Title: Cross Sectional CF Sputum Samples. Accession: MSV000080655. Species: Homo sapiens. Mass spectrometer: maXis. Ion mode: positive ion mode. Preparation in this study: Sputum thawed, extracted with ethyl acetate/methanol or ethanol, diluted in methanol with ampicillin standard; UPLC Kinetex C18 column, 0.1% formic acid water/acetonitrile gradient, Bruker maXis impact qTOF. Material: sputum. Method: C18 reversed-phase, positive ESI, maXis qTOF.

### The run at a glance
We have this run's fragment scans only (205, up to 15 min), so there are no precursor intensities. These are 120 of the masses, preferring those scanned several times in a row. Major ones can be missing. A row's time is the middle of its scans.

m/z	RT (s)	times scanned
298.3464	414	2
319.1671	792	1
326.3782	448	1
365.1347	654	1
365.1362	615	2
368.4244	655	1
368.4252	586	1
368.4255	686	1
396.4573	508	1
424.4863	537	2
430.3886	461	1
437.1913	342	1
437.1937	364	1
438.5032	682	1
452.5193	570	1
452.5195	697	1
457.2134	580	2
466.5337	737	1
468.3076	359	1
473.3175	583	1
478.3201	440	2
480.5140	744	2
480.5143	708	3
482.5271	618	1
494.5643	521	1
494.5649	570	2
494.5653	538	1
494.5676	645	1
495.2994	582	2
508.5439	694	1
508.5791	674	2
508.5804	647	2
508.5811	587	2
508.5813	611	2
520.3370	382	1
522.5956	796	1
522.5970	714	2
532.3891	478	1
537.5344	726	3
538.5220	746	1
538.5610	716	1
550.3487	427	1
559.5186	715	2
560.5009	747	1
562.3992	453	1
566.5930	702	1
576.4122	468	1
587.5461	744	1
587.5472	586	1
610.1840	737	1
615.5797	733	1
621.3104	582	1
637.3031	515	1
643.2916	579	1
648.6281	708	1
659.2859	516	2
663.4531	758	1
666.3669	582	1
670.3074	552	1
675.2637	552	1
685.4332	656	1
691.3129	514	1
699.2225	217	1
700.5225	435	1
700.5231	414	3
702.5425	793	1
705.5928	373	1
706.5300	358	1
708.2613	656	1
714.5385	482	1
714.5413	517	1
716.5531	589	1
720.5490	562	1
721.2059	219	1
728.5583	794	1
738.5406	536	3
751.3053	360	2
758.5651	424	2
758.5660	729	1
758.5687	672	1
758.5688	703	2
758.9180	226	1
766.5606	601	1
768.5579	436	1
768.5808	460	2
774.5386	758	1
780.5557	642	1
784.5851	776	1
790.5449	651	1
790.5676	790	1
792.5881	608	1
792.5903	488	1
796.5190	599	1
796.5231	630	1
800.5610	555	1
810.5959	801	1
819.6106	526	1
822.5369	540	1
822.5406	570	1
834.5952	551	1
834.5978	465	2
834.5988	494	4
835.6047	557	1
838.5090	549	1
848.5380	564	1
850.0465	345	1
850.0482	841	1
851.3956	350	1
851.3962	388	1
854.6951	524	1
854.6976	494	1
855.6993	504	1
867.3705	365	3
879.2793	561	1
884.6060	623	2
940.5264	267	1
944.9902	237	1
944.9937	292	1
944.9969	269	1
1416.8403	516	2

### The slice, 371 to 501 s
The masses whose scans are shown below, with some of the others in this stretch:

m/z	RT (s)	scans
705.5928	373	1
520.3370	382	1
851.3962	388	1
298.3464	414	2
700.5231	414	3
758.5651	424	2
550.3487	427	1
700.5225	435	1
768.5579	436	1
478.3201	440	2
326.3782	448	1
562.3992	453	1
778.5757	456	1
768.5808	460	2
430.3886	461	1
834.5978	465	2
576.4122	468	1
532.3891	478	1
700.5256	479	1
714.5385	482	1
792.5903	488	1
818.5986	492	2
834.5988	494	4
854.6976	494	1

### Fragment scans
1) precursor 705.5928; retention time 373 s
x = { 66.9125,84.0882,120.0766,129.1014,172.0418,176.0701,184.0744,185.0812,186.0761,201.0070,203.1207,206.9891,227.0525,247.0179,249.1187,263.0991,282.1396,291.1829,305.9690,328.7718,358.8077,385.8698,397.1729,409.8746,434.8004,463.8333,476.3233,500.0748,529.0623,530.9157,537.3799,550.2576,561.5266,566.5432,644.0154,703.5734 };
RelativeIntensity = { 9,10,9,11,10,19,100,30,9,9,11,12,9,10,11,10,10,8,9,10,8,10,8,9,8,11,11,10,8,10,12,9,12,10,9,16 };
Lipid: SM 34:0;O2 (C39H81N2O6P, [M+H]+).

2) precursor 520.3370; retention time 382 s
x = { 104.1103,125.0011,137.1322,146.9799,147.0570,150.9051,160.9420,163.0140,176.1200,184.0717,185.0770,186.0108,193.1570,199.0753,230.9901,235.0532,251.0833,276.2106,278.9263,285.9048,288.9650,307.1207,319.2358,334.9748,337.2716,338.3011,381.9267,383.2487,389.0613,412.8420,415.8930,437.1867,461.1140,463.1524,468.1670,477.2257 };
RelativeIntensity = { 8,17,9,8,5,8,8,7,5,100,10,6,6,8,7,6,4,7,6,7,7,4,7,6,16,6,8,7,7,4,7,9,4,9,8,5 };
Composition C26H51NO7P+; not identified further. Estimated probability 0.93. Likely class: Glycerophospholipids.

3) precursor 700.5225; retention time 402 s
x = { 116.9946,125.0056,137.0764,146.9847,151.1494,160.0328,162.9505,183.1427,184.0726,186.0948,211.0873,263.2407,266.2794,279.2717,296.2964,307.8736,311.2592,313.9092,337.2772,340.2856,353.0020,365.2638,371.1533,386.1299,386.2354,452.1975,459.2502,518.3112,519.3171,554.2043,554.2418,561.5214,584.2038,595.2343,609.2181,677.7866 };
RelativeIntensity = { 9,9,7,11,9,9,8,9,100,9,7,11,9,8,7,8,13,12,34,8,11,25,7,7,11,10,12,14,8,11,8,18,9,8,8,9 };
Ion formula probably C39H75NO7P+.

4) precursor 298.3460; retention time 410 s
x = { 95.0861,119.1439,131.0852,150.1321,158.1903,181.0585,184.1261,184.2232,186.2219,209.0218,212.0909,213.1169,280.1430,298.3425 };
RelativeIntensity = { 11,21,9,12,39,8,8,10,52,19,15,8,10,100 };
Low-mass fragments fit 158.1903 C10H24N+, 95.0861 C7H11+. No formula scored well. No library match.

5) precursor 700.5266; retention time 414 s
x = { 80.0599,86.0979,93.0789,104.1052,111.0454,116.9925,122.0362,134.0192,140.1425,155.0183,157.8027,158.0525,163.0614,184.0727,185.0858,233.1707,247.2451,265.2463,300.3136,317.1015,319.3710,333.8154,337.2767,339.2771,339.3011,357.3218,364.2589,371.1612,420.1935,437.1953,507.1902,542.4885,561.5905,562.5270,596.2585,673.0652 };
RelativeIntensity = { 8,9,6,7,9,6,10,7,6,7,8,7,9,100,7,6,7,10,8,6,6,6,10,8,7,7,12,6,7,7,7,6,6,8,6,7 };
Ion formula probably C39H75NO7P+. Estimated probability 0.81. Likely class: Glycerophospholipids.

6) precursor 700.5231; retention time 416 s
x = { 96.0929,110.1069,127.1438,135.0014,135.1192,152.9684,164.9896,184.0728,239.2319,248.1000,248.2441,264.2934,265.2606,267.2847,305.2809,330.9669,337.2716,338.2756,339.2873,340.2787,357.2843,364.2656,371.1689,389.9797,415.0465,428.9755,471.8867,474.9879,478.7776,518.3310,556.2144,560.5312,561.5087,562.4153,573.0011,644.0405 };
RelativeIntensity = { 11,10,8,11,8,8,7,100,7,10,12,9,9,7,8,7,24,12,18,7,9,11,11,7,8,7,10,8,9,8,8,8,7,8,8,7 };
Ion formula probably C39H75NO7P+. Estimated probability 0.80. Likely class: Glycerophospholipids. This scan alone may not settle the call.

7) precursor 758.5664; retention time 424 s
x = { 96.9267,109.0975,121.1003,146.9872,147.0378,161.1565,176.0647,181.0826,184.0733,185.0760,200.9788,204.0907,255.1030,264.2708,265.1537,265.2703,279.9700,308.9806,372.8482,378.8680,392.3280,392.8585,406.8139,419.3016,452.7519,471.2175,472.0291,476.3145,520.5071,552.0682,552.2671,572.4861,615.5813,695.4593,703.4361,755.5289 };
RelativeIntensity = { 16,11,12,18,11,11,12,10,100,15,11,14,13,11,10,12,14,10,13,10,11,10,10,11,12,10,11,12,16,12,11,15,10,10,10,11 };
Likely the lipid PC 34:2 (C42H80NO8P, [M+H]+).

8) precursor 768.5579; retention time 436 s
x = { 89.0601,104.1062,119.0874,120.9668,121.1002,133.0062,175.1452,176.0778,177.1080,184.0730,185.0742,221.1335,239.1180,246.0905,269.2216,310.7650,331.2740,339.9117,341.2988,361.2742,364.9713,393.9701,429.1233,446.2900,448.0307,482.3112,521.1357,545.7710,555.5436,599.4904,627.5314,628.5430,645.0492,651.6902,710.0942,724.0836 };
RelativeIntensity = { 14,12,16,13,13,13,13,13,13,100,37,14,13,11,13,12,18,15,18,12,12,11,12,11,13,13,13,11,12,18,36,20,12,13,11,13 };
Low-mass fragments fit 104.1062 C5H14NO+, 89.0601 C4H9O2+. No formula scored well. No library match.

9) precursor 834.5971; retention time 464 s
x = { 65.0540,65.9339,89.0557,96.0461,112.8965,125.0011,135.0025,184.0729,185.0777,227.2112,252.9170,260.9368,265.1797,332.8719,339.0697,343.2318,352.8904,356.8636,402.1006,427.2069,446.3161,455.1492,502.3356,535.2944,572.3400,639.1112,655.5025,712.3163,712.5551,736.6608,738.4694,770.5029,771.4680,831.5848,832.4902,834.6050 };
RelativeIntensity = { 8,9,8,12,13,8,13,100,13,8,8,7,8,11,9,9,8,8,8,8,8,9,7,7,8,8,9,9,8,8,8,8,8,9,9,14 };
[M+H]+ of PC 40:6, C48H84NO8P (rule-based lipid annotation). Sum composition; the individual chains are not resolved.

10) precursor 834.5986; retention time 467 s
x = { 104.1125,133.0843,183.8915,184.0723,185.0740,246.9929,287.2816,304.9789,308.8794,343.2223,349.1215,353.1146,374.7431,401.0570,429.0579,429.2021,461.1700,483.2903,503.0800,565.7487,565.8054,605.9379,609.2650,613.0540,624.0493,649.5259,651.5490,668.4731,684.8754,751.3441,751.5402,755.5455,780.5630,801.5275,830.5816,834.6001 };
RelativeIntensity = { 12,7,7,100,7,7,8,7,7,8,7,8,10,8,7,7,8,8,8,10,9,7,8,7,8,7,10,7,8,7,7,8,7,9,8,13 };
[M+H]+ of PC 40:6, C48H84NO8P (rule-based lipid annotation).

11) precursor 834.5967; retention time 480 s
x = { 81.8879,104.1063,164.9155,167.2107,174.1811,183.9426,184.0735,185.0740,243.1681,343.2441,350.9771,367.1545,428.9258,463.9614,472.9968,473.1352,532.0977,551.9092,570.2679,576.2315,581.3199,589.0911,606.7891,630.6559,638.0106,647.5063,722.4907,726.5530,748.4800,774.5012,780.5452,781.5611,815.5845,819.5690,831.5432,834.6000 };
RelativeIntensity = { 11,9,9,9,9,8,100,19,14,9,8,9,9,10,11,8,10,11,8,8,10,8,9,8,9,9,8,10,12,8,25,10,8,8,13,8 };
Level 3: PC 40:6 | C48H84NO8P | [M+H]+.

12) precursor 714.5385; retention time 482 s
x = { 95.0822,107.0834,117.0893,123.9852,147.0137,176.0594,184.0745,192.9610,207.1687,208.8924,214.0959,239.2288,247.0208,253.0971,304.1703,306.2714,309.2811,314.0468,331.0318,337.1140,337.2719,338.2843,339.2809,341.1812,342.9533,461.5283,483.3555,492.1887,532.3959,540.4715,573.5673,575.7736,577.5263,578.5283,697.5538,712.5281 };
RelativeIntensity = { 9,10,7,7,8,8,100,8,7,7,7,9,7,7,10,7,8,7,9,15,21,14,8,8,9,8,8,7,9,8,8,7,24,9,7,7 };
[M+H]+ of PC O-32:3, C40H76NO7P (rule-based lipid annotation).

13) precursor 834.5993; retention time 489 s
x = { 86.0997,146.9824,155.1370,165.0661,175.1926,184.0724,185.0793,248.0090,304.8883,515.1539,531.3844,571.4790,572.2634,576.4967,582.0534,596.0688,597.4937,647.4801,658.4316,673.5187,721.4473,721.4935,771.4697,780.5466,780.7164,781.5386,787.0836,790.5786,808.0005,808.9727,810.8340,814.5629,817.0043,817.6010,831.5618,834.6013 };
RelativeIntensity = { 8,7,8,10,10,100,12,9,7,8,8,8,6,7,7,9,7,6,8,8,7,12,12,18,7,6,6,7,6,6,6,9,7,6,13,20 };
Likely the lipid PC 40:6 (C48H84NO8P, [M+H]+). Estimated probability 0.75.

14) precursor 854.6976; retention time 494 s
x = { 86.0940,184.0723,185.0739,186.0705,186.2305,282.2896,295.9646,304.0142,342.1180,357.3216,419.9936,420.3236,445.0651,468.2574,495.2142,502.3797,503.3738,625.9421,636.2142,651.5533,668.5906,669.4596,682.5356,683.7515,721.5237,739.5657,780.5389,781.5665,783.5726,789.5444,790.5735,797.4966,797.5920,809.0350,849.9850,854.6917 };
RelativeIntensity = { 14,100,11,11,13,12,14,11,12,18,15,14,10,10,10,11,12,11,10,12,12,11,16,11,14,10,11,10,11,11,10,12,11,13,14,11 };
ether phosphatidylcholine; PC O-42:3; C50H96NO7P; [M+H]+.

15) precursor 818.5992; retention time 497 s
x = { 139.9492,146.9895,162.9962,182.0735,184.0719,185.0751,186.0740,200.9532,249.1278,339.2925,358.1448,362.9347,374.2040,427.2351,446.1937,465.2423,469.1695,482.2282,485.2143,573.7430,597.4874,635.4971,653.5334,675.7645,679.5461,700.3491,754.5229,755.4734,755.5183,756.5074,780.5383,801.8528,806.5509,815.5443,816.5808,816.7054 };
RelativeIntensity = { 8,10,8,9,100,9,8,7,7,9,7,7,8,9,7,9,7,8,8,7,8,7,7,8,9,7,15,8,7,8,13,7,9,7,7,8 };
Ion formula probably C48H85NO7P+. This scan alone may not settle the call. Estimated probability 0.56.

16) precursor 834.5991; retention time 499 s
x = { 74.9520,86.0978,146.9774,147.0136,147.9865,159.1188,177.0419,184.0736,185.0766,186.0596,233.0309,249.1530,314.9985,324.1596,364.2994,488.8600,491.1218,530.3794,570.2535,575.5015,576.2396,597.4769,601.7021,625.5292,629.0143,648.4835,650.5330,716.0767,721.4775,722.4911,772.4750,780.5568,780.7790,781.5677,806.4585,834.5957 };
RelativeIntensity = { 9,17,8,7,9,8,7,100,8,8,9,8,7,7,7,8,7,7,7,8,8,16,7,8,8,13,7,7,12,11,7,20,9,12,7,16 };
Likely the lipid PC 40:6 (C48H84NO8P, [M+H]+). Estimated probability 0.75.

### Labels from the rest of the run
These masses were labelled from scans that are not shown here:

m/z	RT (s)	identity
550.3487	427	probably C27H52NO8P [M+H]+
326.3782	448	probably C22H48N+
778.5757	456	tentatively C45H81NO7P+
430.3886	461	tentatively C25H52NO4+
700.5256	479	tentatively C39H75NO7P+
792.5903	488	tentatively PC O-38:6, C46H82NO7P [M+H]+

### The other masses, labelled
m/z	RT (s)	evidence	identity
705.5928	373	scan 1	SM 34:0;O2, C39H81N2O6P [M+H]+
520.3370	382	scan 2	C26H51NO7P+
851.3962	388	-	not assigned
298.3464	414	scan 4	not assigned
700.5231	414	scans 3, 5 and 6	tentatively C39H75NO7P+
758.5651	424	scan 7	likely PC 34:2, C42H80NO8P [M+H]+
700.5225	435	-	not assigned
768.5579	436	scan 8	not assigned
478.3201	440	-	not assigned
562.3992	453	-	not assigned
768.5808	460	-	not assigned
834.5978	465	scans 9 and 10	PC 40:6, C48H84NO8P [M+H]+
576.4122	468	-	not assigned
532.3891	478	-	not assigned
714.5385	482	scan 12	PC O-32:3, C40H76NO7P [M+H]+
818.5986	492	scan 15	tentatively C48H85NO7P+
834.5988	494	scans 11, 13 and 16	PC 40:6, C48H84NO8P [M+H]+
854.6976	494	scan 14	PC O-42:3, C50H96NO7P [M+H]+